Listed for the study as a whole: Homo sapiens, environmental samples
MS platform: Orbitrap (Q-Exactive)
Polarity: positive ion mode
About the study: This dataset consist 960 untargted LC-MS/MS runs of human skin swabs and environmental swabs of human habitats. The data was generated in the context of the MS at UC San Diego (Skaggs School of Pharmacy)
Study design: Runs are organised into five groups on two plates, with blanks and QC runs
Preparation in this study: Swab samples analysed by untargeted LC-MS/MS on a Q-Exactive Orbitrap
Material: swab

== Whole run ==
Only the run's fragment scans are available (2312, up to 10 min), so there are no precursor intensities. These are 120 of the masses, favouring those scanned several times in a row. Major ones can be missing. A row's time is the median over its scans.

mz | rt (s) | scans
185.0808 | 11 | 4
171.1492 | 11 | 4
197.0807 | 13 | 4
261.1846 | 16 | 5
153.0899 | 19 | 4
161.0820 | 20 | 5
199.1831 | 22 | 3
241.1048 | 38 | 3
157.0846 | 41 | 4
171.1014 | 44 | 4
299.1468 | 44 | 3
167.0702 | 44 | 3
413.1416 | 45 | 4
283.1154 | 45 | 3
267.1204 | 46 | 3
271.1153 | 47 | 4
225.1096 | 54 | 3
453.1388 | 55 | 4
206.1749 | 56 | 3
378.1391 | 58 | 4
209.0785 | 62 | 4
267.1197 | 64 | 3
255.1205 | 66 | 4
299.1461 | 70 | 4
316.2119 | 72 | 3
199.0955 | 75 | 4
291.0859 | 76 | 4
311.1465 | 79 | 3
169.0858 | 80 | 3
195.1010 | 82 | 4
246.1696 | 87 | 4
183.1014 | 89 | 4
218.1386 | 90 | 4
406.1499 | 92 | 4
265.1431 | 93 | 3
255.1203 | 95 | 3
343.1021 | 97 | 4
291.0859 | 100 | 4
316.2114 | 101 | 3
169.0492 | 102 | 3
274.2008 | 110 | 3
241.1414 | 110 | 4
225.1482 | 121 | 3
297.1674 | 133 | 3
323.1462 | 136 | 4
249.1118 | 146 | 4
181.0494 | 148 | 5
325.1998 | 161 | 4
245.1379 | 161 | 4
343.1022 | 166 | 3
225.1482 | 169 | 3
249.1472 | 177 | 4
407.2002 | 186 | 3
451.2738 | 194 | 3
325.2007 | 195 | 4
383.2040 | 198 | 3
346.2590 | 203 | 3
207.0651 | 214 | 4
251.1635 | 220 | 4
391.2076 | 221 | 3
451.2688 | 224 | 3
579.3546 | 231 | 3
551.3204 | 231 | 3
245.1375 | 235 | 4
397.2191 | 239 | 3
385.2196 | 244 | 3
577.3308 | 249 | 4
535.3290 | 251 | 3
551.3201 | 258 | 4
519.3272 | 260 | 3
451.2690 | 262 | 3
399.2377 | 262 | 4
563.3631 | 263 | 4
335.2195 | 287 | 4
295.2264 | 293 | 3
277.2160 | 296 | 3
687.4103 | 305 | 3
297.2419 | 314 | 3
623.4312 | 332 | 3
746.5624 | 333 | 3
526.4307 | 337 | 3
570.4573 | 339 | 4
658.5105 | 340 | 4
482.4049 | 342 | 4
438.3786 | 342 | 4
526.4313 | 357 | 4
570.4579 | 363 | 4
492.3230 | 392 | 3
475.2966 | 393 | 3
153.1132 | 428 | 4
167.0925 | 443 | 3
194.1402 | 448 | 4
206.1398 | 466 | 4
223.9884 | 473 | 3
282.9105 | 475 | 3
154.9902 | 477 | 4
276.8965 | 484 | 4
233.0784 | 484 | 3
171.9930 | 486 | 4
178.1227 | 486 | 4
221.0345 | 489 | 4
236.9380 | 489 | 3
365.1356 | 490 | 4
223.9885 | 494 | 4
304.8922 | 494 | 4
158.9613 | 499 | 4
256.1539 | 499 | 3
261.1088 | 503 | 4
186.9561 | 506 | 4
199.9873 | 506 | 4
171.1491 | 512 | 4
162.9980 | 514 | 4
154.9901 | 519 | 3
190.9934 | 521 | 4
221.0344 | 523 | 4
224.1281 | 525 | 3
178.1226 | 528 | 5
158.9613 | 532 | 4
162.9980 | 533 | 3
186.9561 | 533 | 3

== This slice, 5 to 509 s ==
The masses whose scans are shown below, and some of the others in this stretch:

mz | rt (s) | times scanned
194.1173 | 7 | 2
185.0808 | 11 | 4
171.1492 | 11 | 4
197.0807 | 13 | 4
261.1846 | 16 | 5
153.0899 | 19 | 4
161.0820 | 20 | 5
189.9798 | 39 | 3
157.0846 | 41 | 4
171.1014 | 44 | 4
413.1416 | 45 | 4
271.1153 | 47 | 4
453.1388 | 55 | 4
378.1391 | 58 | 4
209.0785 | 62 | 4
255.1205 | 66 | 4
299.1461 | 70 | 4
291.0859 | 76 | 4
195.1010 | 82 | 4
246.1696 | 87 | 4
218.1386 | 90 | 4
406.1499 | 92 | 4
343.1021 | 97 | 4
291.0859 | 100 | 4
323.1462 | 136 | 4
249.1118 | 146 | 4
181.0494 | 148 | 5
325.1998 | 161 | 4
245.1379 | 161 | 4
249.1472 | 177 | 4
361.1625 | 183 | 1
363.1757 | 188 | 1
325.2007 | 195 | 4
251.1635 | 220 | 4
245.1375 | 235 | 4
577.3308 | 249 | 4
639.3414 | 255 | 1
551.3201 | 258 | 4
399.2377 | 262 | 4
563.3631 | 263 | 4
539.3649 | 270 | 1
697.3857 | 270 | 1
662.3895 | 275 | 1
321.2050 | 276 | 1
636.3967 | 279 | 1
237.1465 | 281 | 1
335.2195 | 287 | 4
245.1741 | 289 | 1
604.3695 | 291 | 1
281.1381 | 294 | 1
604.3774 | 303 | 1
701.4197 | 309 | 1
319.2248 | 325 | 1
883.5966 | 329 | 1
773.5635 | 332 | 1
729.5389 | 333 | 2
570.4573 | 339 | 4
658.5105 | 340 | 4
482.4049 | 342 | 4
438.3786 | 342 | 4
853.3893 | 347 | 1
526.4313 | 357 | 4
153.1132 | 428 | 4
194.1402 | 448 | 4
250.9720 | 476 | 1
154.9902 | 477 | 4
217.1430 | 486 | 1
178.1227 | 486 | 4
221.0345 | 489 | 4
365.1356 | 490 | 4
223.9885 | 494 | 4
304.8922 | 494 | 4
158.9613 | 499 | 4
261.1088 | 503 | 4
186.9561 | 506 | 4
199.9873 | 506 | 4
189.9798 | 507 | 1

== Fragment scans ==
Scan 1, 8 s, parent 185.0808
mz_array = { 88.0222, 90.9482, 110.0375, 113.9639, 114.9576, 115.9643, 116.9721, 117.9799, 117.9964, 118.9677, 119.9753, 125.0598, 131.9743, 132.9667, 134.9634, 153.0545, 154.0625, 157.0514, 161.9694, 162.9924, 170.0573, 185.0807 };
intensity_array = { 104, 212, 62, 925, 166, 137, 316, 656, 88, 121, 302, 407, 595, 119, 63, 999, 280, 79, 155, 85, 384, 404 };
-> Precursor loses CH4O to 153.0545, C2H4O2 to 125.0598. Likely formula C9H12O4 ([M+H]+, ion C9H13O4+). Much of the strong signal is not assigned to this ion.

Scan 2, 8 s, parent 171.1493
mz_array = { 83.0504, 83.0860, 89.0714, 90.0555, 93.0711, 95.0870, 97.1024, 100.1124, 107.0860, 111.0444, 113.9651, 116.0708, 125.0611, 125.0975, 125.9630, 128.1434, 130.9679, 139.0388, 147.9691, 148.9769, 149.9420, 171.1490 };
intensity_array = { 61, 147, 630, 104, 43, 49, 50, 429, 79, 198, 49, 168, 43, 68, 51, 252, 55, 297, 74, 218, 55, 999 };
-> Precursor loses HNCO to 128.1434. Assigned ions: 128.1434 C8H18N+, 100.1124 C6H14N+, 89.0714 C3H9N2O+. Best ion formula, uncertain: C9H19N2O+.

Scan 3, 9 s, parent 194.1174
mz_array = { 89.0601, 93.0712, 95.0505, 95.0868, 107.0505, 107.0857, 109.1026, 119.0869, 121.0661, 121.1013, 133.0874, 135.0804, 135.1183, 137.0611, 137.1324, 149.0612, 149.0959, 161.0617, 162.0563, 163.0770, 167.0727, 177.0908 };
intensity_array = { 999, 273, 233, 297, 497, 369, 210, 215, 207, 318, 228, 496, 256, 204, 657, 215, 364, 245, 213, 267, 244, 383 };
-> Precursor loses NH3 to 177.0908. Fragment formulas: 177.0908 C11H13O2+, 107.0857 C8H11+. Composition C11H16NO2+; not identified further.

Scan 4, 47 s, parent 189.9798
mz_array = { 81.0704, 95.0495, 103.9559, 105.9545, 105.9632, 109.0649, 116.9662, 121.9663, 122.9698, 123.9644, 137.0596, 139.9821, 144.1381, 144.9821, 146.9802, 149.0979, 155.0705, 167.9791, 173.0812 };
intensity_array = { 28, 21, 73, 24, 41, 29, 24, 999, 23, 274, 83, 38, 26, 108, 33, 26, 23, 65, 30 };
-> Likely inorganic or metal-containing ion.

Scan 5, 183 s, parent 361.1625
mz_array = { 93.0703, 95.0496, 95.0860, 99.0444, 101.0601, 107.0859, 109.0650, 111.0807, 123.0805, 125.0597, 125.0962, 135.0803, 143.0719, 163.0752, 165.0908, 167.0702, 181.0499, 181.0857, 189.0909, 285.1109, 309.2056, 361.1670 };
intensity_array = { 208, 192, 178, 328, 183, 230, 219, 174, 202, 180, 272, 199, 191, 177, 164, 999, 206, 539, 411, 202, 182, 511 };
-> Possibly a dimer of the ion at 181.0857. Fragments with one fitting formula: 109.0650 C7H9O+, 107.0859 C8H11+, 99.0444 C5H7O2+, 95.0496 C6H7O+, 93.0703 C7H9+. No confident formula. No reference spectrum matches.

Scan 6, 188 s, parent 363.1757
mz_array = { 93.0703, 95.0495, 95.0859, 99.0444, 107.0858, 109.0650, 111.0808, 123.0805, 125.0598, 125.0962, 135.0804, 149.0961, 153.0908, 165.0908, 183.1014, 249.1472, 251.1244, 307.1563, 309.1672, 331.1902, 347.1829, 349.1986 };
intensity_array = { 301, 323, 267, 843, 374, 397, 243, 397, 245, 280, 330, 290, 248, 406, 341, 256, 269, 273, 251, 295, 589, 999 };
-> Best ion formula, uncertain: C18H28NaO6+. This ion alone may not settle the call.

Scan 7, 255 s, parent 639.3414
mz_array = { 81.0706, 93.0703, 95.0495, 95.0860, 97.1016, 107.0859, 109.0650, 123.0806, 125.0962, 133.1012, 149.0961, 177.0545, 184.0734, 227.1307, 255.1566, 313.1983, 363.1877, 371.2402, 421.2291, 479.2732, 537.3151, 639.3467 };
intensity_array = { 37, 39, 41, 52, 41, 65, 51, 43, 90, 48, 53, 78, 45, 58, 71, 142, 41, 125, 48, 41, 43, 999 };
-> Fragments with one fitting formula: 109.0650 C7H9O+, 107.0859 C8H11+, 97.1016 C7H13+, 95.0860 C7H11+, 95.0495 C6H7O+. No confident formula. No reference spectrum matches.

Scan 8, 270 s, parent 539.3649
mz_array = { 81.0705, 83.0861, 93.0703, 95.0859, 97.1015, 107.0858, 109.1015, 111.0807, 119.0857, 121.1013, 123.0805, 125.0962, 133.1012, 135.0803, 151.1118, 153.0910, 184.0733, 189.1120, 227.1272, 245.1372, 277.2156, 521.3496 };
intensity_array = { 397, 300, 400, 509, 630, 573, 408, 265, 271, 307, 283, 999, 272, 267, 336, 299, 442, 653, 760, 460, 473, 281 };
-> Fragments with one fitting formula: 109.1015 C8H13+, 107.0858 C8H11+, 97.1015 C7H13+, 95.0859 C7H11+, 93.0703 C7H9+. No confident formula. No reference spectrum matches.

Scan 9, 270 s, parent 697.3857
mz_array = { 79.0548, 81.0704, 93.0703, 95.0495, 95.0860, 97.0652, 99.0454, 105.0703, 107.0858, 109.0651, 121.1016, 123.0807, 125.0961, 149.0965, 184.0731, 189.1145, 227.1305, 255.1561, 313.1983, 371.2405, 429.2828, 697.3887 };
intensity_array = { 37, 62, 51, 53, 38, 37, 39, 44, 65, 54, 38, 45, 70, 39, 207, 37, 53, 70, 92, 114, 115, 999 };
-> Fragments with one fitting formula: 109.0651 C7H9O+, 107.0858 C8H11+, 95.0495 C6H7O+, 93.0703 C7H9+, 81.0704 C6H9+. No confident formula. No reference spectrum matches.

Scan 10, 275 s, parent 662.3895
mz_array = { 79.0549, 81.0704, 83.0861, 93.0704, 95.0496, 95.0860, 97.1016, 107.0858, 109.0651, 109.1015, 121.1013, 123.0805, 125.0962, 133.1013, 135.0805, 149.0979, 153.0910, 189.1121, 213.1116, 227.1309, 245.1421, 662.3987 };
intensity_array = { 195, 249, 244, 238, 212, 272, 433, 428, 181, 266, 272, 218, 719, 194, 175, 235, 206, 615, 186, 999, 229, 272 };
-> Fragments with one fitting formula: 109.1015 C8H13+, 107.0858 C8H11+, 97.1016 C7H13+, 95.0860 C7H11+, 81.0704 C6H9+. Tentative formulas, best first: C36H56NO10+ 0.64. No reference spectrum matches.

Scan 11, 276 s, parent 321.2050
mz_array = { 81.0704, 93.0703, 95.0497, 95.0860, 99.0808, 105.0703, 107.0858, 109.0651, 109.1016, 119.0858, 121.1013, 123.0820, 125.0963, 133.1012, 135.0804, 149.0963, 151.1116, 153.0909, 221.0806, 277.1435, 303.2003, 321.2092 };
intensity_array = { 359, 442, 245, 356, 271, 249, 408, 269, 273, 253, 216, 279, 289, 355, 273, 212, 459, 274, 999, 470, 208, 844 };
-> Peaks explained: 151.1116 C10H15O+, 93.0703 C7H9+. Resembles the [M+H-H2O]+ spectrum of FA 18:3;O2 (m/z 293.2111); the precursor differs by +CO. Ion formula C19H29O4+. The link is tentative.

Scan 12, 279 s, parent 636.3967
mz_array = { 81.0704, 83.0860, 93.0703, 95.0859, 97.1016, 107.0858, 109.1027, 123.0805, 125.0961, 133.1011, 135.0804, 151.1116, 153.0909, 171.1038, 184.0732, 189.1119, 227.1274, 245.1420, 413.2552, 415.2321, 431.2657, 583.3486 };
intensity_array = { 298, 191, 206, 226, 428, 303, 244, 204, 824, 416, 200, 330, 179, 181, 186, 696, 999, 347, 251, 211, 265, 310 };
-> Assigned product ions: 583.3486 C31H51O10+, 227.1274 C12H19O4+, 189.1119 C9H17O4+, 151.1116 C10H15O+, 107.0858 C8H11+, 97.1016 C7H13+. Composition C31H58NO12+; not identified further.

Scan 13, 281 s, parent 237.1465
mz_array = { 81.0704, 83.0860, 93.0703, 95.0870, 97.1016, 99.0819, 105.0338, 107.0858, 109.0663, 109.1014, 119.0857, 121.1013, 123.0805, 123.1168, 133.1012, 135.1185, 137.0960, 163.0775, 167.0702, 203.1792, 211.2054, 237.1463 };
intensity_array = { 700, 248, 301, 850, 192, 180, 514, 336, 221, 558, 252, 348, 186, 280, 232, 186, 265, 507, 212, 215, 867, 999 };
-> Peaks explained: 137.0960 C9H13O+, 123.1168 C9H15+, 109.1014 C8H13+, 107.0858 C8H11+, 93.0703 C7H9+, 81.0704 C6H9+. Best ion formula, uncertain: C12H22NaO3+.

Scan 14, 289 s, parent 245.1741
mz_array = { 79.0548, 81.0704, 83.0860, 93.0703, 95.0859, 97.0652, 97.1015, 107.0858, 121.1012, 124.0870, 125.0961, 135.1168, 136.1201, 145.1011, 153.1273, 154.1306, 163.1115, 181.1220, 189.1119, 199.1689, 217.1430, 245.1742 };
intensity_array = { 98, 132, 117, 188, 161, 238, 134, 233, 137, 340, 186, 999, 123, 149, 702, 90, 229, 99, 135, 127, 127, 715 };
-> Fragment formulas: 163.1115 C11H15O+, 153.1273 C10H17O+, 135.1168 C10H15+, 107.0858 C8H11+, 97.0652 C6H9O+, 93.0703 C7H9+. Likely formula C13H24O4 ([M+H]+, ion C13H25O4+).

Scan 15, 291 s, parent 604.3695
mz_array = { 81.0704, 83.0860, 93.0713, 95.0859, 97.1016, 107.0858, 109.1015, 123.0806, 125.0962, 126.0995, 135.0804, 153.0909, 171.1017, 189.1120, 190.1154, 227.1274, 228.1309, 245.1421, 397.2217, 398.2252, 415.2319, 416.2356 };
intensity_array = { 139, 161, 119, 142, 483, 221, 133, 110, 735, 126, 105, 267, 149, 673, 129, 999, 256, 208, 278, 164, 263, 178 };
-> Composition C30H54NO11+; not identified further.

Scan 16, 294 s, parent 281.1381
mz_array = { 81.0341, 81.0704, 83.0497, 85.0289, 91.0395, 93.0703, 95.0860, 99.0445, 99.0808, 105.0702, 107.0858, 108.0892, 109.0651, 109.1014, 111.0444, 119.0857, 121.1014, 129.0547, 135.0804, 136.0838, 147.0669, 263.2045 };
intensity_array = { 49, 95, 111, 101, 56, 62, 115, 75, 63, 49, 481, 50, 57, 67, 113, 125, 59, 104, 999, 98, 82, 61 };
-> Assigned product ions: 119.0857 C9H11+, 107.0858 C8H11+, 95.0860 C7H11+. Composition C15H21O5+; not identified further.
Structure candidates for C15H22O6 [M+H-H2O]+, most likely first:
Cc1ccc(C2OC(CO)C(O)C(C(O)CO)O2)cc1C 0.09
Cc1ccc(C2OCC(O)C(C(O)C(O)CO)O2)c(C)c1 0.05
something else 0.86

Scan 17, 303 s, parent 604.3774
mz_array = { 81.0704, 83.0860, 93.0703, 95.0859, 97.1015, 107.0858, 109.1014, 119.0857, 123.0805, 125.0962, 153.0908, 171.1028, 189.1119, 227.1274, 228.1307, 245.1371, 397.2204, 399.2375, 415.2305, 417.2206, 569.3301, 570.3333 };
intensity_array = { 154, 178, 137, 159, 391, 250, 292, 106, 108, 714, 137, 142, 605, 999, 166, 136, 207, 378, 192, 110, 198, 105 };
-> Fragments with one fitting formula: 109.1014 C8H13+, 107.0858 C8H11+, 97.1015 C7H13+, 95.0859 C7H11+, 83.0860 C6H11+. No confident formula. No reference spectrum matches.

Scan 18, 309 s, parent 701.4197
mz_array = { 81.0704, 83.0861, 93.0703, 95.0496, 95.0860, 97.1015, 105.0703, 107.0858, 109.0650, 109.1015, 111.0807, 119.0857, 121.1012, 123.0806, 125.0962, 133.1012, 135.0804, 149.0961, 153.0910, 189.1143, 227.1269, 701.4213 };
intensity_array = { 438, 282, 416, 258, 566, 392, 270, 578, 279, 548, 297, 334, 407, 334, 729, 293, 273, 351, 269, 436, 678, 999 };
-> Fragments with one fitting formula: 109.1015 C8H13+, 107.0858 C8H11+, 95.0860 C7H11+, 93.0703 C7H9+, 81.0704 C6H9+. Tentative formulas, best first: C47H57O5+ 0.35. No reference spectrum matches.

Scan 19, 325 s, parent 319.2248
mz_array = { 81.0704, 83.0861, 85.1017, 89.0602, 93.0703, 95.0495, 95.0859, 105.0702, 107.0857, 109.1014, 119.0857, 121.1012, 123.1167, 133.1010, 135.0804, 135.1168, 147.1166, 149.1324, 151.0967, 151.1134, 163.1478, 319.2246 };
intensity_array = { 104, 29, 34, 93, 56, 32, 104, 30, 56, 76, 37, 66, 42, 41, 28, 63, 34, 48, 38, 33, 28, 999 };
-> Peaks explained: 109.1014 C8H13+, 95.0859 C7H11+, 81.0704 C6H9+. Best ion formula, uncertain: C18H32NaO3+.

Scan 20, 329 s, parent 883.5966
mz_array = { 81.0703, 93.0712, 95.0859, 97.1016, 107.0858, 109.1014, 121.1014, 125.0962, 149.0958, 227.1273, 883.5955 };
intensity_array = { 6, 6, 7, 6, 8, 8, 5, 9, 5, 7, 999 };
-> Likely formula C43H88O16 ([M+Na]+, ion C43H88NaO16+). This ion alone may not settle the call.

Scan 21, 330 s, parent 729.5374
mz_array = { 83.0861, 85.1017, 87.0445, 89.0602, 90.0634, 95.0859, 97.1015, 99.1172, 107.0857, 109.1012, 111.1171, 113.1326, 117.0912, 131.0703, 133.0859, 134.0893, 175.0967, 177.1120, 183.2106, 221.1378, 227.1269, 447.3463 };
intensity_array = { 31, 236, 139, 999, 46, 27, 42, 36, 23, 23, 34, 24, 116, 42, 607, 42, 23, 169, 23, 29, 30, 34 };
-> Best ion formula, uncertain: C37H77O13+. A better scan would help confirm this.
Structure candidates for C37H76O13 [M+H]+, most likely first:
CCCCCCCCCCCCCOCCOCCOCCOCCOCCOCCOCCOCCOCCOCCOCCOCCO 0.16
CC(C)CCCCCCCCCCOCCOCCOCCOCCOCCOCCOCCOCCOCCOCCOCCOCCO 0.03
something else 0.81

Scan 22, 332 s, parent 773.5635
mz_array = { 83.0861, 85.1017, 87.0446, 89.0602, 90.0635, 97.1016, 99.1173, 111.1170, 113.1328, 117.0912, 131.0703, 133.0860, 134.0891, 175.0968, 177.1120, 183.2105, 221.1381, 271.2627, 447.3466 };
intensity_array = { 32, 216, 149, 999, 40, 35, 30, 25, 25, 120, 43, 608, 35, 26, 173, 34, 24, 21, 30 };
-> Peaks explained: 177.1120 C8H17O4+, 89.0602 C4H9O2+, 85.1017 C6H13+. Likely formula C39H80O14 ([M+H]+, ion C39H81O14+).
Structure candidates for C39H80O14 [M+H]+, most likely first:
CCCCCCCCCCCCCOCCOCCOCCOCCOCCOCCOCCOCCOCCOCCOCCOCCOCCO 0.29
CC(C)CCCCCCCCCCOCCOCCOCCOCCOCCOCCOCCOCCOCCOCCOCCOCCOCCO 0.04
something else 0.67

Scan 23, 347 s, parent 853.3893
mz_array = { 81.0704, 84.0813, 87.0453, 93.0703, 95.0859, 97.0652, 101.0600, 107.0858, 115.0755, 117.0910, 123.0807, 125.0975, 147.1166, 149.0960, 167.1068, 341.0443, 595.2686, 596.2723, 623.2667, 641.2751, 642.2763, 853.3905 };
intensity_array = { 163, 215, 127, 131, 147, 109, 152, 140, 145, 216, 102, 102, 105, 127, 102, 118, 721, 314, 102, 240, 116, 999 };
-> Fragments with one fitting formula: 117.0910 C6H13O2+, 101.0600 C5H9O2+, 95.0859 C7H11+, 84.0813 C5H10N+, 81.0704 C6H9+. Possible markers: 84.0813 (lysine or pipecolate immonium). No confident formula. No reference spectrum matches.

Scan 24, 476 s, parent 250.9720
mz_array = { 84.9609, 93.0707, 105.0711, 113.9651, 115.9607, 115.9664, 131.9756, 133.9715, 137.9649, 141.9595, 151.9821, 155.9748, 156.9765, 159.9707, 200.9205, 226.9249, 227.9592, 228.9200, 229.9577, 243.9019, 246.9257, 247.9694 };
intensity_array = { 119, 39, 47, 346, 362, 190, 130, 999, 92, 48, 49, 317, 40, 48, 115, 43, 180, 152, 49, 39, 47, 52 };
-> Likely inorganic or metal-containing ion.

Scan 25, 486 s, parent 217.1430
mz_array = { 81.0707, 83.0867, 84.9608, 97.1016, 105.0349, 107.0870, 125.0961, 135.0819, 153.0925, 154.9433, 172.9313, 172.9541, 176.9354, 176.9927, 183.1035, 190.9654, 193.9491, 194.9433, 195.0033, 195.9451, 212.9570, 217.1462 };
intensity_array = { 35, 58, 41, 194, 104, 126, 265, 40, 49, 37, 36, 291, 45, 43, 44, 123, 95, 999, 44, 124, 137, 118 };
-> Best ion formula, uncertain: C11H21O4+. The call may need more than this one scan. Much of the strong signal is not assigned to this ion.

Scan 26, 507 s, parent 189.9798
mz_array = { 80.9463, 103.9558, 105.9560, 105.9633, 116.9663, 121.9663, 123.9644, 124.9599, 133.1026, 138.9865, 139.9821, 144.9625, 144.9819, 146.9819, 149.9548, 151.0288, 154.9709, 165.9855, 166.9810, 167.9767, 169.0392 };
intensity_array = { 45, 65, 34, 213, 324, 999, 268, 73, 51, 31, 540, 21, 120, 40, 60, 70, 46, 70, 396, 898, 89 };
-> Likely inorganic or metal-containing ion.

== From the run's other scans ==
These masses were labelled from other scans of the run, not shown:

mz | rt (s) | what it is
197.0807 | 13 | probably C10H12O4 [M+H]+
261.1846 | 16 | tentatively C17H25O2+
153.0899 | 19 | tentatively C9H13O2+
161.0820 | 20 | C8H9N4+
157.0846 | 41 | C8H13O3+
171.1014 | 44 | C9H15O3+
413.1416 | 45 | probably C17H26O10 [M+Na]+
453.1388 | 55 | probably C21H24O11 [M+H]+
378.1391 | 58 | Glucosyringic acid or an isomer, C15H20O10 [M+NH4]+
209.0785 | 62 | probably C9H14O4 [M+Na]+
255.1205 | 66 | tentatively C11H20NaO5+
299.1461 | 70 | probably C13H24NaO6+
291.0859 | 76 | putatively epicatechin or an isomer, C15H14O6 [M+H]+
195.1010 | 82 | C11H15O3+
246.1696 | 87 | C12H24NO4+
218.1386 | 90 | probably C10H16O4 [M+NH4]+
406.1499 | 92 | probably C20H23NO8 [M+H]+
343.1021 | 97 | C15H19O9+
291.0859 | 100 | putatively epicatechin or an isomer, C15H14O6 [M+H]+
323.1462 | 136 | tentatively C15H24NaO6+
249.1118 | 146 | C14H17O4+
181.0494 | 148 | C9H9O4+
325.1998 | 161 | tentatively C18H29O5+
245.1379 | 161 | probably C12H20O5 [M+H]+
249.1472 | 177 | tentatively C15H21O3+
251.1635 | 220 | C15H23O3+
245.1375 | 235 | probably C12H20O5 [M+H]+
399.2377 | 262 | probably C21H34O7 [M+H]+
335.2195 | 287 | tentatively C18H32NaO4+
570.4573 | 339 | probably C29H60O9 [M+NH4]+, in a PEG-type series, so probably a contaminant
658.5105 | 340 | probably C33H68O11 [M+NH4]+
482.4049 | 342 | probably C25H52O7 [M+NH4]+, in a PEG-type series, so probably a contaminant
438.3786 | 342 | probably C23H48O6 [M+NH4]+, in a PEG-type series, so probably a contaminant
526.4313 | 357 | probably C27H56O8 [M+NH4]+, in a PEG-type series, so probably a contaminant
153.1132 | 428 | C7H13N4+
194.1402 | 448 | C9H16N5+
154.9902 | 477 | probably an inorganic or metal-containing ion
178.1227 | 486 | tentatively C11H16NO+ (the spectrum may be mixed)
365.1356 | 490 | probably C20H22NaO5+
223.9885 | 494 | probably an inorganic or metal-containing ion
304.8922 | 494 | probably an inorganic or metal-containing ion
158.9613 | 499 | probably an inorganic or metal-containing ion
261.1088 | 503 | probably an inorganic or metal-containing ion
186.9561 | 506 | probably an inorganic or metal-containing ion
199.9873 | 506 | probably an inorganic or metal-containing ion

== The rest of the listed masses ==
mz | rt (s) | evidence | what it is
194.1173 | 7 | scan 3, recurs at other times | probably C11H16NO2+ (perhaps background, or a peak's tail)
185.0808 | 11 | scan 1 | probably C9H12O4 [M+H]+ (the spectrum may be mixed)
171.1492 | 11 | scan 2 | tentatively C9H19N2O+
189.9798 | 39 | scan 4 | probably an inorganic or metal-containing ion
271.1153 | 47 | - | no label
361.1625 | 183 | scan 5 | no label
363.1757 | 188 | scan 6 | tentatively C18H28NaO6+
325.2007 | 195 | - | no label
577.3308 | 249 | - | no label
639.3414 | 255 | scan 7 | no label
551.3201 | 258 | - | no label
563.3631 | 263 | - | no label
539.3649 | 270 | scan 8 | no label
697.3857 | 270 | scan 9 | no label
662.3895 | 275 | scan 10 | no label
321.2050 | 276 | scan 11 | C19H29O4+
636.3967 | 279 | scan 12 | C31H58NO12+
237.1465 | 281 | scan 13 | tentatively C12H22NaO3+
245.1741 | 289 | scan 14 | probably C13H24O4 [M+H]+
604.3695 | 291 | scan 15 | C30H54NO11+
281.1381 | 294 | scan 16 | C15H21O5+
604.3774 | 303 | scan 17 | no label
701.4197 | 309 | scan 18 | no label
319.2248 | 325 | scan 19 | tentatively C18H32NaO3+
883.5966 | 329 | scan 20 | probably C43H88O16 [M+Na]+
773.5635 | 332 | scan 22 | probably C39H80O14 [M+H]+
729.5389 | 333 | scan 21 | tentatively C37H77O13+
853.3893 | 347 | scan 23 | no label
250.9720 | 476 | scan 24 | probably an inorganic or metal-containing ion
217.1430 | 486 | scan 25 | tentatively C11H21O4+ (the spectrum may be mixed)
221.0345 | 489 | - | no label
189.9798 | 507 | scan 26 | probably an inorganic or metal-containing ion